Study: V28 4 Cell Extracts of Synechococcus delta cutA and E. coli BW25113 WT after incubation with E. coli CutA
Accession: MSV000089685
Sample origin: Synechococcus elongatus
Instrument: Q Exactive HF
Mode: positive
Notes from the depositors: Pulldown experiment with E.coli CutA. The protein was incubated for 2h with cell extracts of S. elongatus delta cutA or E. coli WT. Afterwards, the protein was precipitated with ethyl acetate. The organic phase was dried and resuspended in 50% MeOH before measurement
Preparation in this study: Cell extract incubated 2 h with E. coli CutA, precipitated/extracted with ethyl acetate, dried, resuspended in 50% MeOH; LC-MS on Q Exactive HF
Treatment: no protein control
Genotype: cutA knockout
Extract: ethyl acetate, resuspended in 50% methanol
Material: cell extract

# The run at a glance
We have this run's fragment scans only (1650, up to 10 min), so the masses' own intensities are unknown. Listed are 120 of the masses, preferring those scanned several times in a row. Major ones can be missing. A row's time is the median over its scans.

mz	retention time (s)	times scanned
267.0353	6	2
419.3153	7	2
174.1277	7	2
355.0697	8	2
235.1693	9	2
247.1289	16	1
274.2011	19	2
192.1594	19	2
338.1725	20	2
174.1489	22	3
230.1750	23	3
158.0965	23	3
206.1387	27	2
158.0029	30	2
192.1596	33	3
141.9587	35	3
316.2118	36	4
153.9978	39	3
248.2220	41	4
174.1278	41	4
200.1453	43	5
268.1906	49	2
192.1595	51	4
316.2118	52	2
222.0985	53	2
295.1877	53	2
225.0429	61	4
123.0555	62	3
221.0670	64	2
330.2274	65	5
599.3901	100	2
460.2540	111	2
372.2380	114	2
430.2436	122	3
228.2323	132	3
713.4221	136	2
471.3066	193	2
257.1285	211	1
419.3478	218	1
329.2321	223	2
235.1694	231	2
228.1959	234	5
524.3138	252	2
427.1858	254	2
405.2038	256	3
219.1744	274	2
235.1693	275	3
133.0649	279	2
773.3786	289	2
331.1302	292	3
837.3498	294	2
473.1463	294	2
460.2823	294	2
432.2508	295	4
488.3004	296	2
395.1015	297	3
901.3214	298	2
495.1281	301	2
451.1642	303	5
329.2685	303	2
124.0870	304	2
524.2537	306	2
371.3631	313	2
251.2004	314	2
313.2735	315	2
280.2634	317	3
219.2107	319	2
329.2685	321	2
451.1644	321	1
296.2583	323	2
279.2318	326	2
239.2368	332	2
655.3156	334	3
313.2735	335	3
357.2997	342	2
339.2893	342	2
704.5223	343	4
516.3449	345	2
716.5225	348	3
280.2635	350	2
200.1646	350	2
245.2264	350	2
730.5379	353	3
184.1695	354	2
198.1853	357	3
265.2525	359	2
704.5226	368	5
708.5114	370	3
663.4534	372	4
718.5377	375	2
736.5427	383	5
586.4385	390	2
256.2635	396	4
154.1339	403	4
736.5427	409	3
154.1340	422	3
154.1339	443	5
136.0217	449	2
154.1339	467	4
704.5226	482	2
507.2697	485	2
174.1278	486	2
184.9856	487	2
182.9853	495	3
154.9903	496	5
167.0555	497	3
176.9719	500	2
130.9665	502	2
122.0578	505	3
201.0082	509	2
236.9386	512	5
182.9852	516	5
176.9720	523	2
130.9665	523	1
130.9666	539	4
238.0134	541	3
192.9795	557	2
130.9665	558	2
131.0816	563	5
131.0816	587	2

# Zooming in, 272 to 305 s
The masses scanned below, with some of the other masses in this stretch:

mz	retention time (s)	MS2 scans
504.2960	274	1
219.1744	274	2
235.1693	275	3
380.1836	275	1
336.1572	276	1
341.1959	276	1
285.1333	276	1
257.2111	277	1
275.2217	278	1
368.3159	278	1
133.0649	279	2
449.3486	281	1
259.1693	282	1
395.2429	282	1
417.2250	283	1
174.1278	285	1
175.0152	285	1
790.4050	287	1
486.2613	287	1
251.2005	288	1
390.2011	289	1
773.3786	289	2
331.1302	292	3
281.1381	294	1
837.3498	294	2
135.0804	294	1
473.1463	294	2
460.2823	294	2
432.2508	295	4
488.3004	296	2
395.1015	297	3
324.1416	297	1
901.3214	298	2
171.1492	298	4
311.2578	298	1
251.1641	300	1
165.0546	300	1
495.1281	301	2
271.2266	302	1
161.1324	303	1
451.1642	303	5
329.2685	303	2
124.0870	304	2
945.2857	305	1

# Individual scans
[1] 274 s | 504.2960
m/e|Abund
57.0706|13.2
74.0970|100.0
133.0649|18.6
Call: Fragments with one fitting formula: 133.0649 C9H9O+, 74.0970 C4H12N+.

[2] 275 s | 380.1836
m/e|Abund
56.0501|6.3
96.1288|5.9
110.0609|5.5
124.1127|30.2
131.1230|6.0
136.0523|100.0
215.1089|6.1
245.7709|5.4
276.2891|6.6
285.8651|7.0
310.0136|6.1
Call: Fragments with one fitting formula: 124.1127 C8H14N+, 110.0609 C6H8NO+, 56.0501 C3H6N+.

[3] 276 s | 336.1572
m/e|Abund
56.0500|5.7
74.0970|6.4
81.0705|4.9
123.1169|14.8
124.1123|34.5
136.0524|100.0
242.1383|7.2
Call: Tentative composition C15H27ClNO5+. Confidence 0.50.
Peak formulas, by exact mass: m/z 56.0500 C3H6N+; m/z 74.0970 C4H12N+; m/z 81.0705 C6H9+; m/z 123.1169 C9H15+; m/z 124.1123 C8H14N+; m/z 136.0524 C5H11ClNO+
Chance of each structure for C15H26ClNO5 [M+H]+: CC1(C)CC(OC(=O)CCC(=O)O)CC(C)(C)N1OCCCl (in silico) (0.15); other (0.85)

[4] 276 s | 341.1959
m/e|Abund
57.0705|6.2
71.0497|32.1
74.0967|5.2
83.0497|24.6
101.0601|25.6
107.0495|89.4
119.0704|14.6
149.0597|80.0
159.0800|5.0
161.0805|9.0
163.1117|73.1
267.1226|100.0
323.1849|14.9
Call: Ion C18H29O6+, likely [M+H]+ of C18H28O6; structure open. Confidence 1.00. Likely class: Benzene and substituted derivatives.
Peak formulas, by exact mass: m/z 57.0705 C4H9+; m/z 71.0497 C4H7O+; m/z 83.0497 C5H7O+; m/z 101.0601 C5H9O2+; m/z 107.0495 C7H7O+; m/z 119.0704 C5H11O3+; m/z 149.0597 C9H9O2+ (loss of C9H20O4); m/z 161.0805 C7H13O4+ (loss of C11H16O2); m/z 163.1117 C11H15O+ (loss of C7H14O5)
Chance of each structure for C18H28O6 [M+H]+: CC(C)(C)c1cc(CCC(=O)OCC(CO)(CO)CO)ccc1O (in silico) (0.21); other (0.79)

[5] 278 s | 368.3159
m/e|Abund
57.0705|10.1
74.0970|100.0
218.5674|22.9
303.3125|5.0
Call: Tentative composition C22H42NO3+. Confidence 0.80.
Peak formulas, by exact mass: m/z 57.0705 C4H9+; m/z 74.0970 C4H12N+

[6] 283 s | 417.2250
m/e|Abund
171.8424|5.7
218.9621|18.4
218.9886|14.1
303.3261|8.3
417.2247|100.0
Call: Tentative composition C22H34NaO6+. Another ion of the same compound would help confirm this.

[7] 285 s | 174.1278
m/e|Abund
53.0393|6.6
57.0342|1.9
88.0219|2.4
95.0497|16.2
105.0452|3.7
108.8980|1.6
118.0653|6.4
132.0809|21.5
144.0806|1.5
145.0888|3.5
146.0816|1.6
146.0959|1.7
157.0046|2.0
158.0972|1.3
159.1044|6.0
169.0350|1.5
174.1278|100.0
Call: Ion C12H16N+, likely [M+H]+ of C12H15N; structure open. Confidence 0.93.
Peak formulas, by exact mass: m/z 53.0393 C4H5+ (loss of C8H11N); m/z 118.0653 C8H8N+ (loss of C4H8); m/z 132.0809 C9H10N+ (loss of C3H6); m/z 144.0806 C10H10N+ (loss of C2H6); m/z 145.0888 C10H11N+•; m/z 158.0972 C11H12N+ (loss of CH4); m/z 159.1044 C11H13N+•; m/z 174.1278 C12H16N+ precursor
Chance of each structure for C12H15N [M+H]+: 2,2,4-Trimethyl-1,2-dihydroquinoline, CC1=CC(C)(C)Nc2ccccc21 (0.23); other (0.77)

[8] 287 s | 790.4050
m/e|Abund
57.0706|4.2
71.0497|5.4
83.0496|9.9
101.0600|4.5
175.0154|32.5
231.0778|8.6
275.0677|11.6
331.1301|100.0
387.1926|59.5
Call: Fragments with one fitting formula: 83.0496 C5H7O+, 71.0497 C4H7O+.

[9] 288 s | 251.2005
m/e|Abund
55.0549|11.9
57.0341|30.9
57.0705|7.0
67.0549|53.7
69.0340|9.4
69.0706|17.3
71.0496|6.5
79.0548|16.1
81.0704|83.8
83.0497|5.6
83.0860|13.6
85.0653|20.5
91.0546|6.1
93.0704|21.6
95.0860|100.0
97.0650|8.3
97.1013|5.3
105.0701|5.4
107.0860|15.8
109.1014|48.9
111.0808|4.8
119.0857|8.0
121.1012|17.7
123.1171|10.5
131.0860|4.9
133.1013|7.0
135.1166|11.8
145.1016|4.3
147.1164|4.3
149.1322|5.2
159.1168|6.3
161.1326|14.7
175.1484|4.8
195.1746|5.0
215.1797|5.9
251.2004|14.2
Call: Ion formula C16H27O2+; adduct and structure open. Confidence 1.00. Likely class: Fatty Acyls.
Peak formulas, by exact mass: m/z 55.0549 C4H7+ (loss of C12H20O2); m/z 57.0341 C3H5O+ (loss of C13H22O); m/z 57.0705 C4H9+ (loss of C12H18O2); m/z 67.0549 C5H7+ (loss of C11H20O2); m/z 69.0340 C4H5O+ (loss of C12H22O); m/z 69.0706 C5H9+ (loss of C11H18O2); m/z 71.0496 C4H7O+ (loss of C12H20O); m/z 79.0548 C6H7+ (loss of C10H20O2); m/z 81.0704 C6H9+ (loss of C10H18O2); m/z 83.0497 C5H7O+ (loss of C11H20O); m/z 83.0860 C6H11+ (loss of C10H16O2); m/z 85.0653 C5H9O+ (loss of C11H18O); m/z 91.0546 C7H7+ (loss of C9H20O2); m/z 93.0704 C7H9+ (loss of C9H18O2); m/z 95.0860 C7H11+ (loss of C9H16O2); m/z 97.0650 C6H9O+ (loss of C10H18O); m/z 97.1013 C7H13+ (loss of C9H14O2); m/z 105.0701 C8H9+ (loss of C8H18O2); m/z 107.0860 C8H11+ (loss of C8H16O2); m/z 109.1014 C8H13+ (loss of C8H14O2); m/z 111.0808 C7H11O+ (loss of C9H16O); m/z 119.0857 C9H11+ (loss of C7H16O2); m/z 121.1012 C9H13+ (loss of C7H14O2); m/z 123.1171 C9H15+ (loss of C7H12O2); m/z 131.0860 C10H11+; m/z 133.1013 C10H13+ (loss of C6H14O2); m/z 135.1166 C10H15+ (loss of C6H12O2); m/z 147.1164 C11H15+ (loss of C5H12O2); m/z 149.1322 C11H17+ (loss of C5H10O2); m/z 161.1326 C12H17+ (loss of C4H10O2); m/z 175.1484 C13H19+ (loss of C3H8O2); m/z 195.1746 C13H23O+ (loss of C3H4O); m/z 215.1797 C16H23+ (loss of 2 H2O); m/z 251.2004 C16H27O2+ precursor

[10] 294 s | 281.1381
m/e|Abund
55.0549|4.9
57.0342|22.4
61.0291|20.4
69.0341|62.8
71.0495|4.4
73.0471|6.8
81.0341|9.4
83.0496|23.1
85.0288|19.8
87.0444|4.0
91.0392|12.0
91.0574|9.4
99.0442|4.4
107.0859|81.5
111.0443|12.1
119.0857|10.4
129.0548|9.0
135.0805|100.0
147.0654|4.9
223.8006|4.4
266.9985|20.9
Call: Ion formula C15H21O5+; adduct and structure open. Confidence 1.00.
Peak formulas, by exact mass: m/z 55.0549 C4H7+; m/z 57.0342 C3H5O+; m/z 61.0291 C2H5O2+; m/z 69.0341 C4H5O+; m/z 71.0495 C4H7O+; m/z 81.0341 C5H5O+; m/z 83.0496 C5H7O+ (loss of C10H14O4); m/z 85.0288 C4H5O2+ (loss of C11H16O3); m/z 87.0444 C4H7O2+ (loss of C11H14O3); m/z 91.0392 C3H7O3+ (loss of C12H14O2); m/z 99.0442 C5H7O2+ (loss of C10H14O3); m/z 107.0859 C8H11+ (loss of C7H10O5); m/z 111.0443 C6H7O2+ (loss of C9H14O3); m/z 119.0857 C9H11+ (loss of C6H10O5); m/z 129.0548 C6H9O3+ (loss of C9H12O2); m/z 135.0805 C9H11O+ (loss of C6H10O4); m/z 147.0654 C6H11O4+ (loss of C9H10O)
Chance of each structure for C15H22O6 [M+H-H2O]+: Cc1ccc(C2OC(CO)C(O)C(C(O)CO)O2)cc1C (0.27); Cc1ccc(C2OCC(O)C(C(O)C(O)CO)O2)cc1C (0.09); Cc1ccc(C2OCC(O)C(C(O)C(O)CO)O2)c(C)c1 (0.07); other (0.57)

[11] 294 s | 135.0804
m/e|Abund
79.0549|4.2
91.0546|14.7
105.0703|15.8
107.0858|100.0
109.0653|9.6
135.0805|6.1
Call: Ion formula C9H11O+; adduct and structure open. Confidence 1.00. Likely class: Benzene and substituted derivatives.
Peak formulas, by exact mass: m/z 79.0549 C6H7+ (loss of C3H4O); m/z 91.0546 C7H7+ (loss of C2H4O); m/z 105.0703 C8H9+ (loss of CH2O); m/z 107.0858 C8H11+ (loss of CO); m/z 109.0653 C7H9O+ (loss of C2H2); m/z 135.0805 C9H11O+ precursor

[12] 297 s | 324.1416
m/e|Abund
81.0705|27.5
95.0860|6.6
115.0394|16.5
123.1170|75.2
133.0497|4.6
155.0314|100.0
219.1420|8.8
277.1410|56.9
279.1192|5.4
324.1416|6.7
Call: Ion C14H23NNaO6+, likely [M+Na]+ of C14H23NO6; structure open. Confidence 0.96. Likely class: Fatty Acyls.
Peak formulas, by exact mass: m/z 81.0705 C6H9+; m/z 95.0860 C7H11+; m/z 115.0394 C5H7O3+; m/z 123.1170 C9H15+; m/z 133.0497 C5H9O4+ (loss of C9H14NNaO2); m/z 155.0314 C5H8NaO4+ (loss of C9H15NO2); m/z 324.1416 C14H23NNaO6+ precursor

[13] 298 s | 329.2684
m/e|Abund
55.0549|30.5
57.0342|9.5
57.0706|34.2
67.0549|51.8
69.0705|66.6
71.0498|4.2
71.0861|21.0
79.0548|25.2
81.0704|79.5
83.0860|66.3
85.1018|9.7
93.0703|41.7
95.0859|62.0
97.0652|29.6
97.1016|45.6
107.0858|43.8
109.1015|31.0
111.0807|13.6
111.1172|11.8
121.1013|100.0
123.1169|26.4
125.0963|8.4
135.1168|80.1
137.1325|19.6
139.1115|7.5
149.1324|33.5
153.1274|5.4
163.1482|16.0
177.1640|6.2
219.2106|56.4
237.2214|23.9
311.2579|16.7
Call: [M+H]+ of MG 16:1, C19H36O4. Confidence 0.98.
Peak formulas, by exact mass: m/z 55.0549 C4H7+; m/z 57.0342 C3H5O+; m/z 57.0706 C4H9+; m/z 67.0549 C5H7+; m/z 69.0705 C5H9+; m/z 71.0498 C4H7O+; m/z 71.0861 C5H11+; m/z 79.0548 C6H7+; m/z 81.0704 C6H9+; m/z 83.0860 C6H11+; m/z 85.1018 C6H13+; m/z 93.0703 C7H9+; m/z 95.0859 C7H11+; m/z 97.0652 C6H9O+; m/z 97.1016 C7H13+; m/z 107.0858 C8H11+; m/z 109.1015 C8H13+; m/z 111.0807 C7H11O+; m/z 111.1172 C8H15+; m/z 121.1013 C9H13+; m/z 123.1169 C9H15+; m/z 125.0963 C8H13O+; m/z 135.1168 C10H15+; m/z 137.1325 C10H17+ (loss of C9H20O4); m/z 139.1115 C9H15O+ (loss of C10H22O3); m/z 149.1324 C11H17+; m/z 153.1274 C10H17O+ (loss of C9H20O3); m/z 163.1482 C12H19+; m/z 177.1640 C13H21+; m/z 219.2106 C16H27+; m/z 237.2214 C16H29O+ (loss of C3H8O3)

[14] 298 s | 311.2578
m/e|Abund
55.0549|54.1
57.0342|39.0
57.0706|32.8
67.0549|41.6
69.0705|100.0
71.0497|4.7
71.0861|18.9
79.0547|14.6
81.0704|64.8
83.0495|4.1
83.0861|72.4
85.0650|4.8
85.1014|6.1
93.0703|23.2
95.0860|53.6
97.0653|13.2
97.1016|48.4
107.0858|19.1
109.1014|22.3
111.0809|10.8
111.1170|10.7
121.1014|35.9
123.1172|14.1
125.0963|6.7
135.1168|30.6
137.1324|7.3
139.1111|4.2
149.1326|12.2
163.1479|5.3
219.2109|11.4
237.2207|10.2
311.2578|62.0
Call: Comes out with scan 13, and together they fit one molecule, C19H36O4, as [M+H]+ there and [M+H-H2O]+ here. That would make the ion C19H35O3+.
Peak formulas, by exact mass: m/z 55.0549 C4H7+; m/z 57.0342 C3H5O+; m/z 57.0706 C4H9+; m/z 67.0549 C5H7+; m/z 69.0705 C5H9+; m/z 71.0497 C4H7O+; m/z 71.0861 C5H11+; m/z 79.0547 C6H7+; m/z 81.0704 C6H9+; m/z 83.0495 C5H7O+; m/z 83.0861 C6H11+; m/z 85.0650 C5H9O+; m/z 85.1014 C6H13+; m/z 93.0703 C7H9+; m/z 95.0860 C7H11+; m/z 97.0653 C6H9O+; m/z 97.1016 C7H13+; m/z 107.0858 C8H11+; m/z 109.1014 C8H13+; m/z 111.0809 C7H11O+; m/z 111.1170 C8H15+; m/z 121.1014 C9H13+ (loss of C10H22O3); m/z 123.1172 C9H15+ (loss of C10H20O3); m/z 125.0963 C8H13O+ (loss of C11H22O2); m/z 135.1168 C10H15+ (loss of C9H20O3); m/z 137.1324 C10H17+ (loss of C9H18O3); m/z 149.1326 C11H17+ (loss of C8H18O3); m/z 163.1479 C12H19+ (loss of C7H16O3); m/z 219.2109 C16H27+ (loss of C3H8O3); m/z 311.2578 C19H35O3+ precursor

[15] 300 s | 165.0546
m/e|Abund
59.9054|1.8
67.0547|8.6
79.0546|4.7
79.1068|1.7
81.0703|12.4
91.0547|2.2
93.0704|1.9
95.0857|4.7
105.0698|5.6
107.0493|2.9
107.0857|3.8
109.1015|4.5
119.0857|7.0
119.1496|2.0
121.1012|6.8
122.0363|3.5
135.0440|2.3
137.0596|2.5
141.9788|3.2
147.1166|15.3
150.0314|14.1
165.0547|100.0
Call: Ion formula C9H9O3+; adduct and structure open. Confidence 0.97.
Peak formulas, by exact mass: m/z 67.0547 C5H7+ (loss of C4H2O3); m/z 79.0546 C6H7+ (loss of C3H2O3); m/z 81.0703 C6H9+ (loss of C3O3); m/z 91.0547 C7H7+ (loss of C2H2O3); m/z 93.0704 C7H9+ (loss of C2O3); m/z 107.0493 C7H7O+ (loss of C2H2O2); m/z 122.0363 C7H6O2+•; m/z 135.0440 C8H7O2+ (loss of CH2O); m/z 137.0596 C8H9O2+ (loss of CO); m/z 150.0314 C8H6O3+•; m/z 165.0547 C9H9O3+ precursor

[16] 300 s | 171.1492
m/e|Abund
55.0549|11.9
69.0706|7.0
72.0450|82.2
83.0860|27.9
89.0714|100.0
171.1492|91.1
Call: Ion C9H19N2O+, likely [M+H]+ of C9H18N2O; structure open. Confidence 0.90.
Peak formulas, by exact mass: m/z 55.0549 C4H7+ (loss of C5H12N2O); m/z 69.0706 C5H9+ (loss of C4H10N2O); m/z 72.0450 C3H6NO+ (loss of C6H13N); m/z 83.0860 C6H11+ (loss of C3H8N2O); m/z 89.0714 C3H9N2O+ (loss of C6H10); m/z 171.1492 C9H19N2O+ precursor
Chance of each structure for C9H18N2O [M+H]+: 3-Cyclohexyl-1,1-dimethylurea, CN(C)C(=O)NC1CCCCC1 (0.28); other (0.72)

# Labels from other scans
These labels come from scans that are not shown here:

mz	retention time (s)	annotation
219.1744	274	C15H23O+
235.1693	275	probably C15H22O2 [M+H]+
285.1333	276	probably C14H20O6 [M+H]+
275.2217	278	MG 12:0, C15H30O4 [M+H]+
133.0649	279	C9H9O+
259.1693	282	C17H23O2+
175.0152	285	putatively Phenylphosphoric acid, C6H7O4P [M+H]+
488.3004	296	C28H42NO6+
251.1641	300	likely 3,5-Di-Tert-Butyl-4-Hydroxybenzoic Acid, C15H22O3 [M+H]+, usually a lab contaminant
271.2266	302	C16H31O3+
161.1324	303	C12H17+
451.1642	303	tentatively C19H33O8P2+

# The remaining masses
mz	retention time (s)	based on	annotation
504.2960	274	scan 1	not assigned
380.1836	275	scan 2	not assigned
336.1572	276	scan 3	tentatively C15H27ClNO5+
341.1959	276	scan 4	probably C18H28O6 [M+H]+
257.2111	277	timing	probably [M+H-H2O]+ of the molecule that gives 275.2217 (MG 12:0)
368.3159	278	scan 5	tentatively C22H42NO3+
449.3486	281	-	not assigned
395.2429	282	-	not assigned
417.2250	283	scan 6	tentatively C22H34NaO6+
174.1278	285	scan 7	probably C12H15N [M+H]+
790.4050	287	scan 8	not assigned
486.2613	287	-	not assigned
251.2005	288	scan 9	C16H27O2+
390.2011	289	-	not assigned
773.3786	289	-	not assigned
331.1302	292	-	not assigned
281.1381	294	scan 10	C15H21O5+
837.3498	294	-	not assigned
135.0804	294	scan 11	C9H11O+
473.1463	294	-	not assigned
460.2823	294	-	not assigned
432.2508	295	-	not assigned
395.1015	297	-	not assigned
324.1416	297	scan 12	probably C14H23NO6 [M+Na]+
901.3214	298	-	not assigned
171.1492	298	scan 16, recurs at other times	probably C9H18N2O [M+H]+ (perhaps background, or a peak's tail)
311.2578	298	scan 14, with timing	probably [M+H-H2O]+ of the molecule that gives 329.2685 (MG 16:1)
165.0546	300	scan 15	C9H9O3+
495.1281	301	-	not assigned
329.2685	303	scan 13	MG 16:1, C19H36O4 [M+H]+
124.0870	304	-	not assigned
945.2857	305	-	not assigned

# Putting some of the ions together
- At 278 s, 2 masses probably come from one molecule, MG 12:0 (C15H30O4): 275.2217 [M+H]+ and 257.2111 [M+H-H2O]+.
- At 303 s, 2 masses probably come from one molecule, MG 16:1 (C19H36O4): 329.2685 [M+H]+ and 311.2578 [M+H-H2O]+.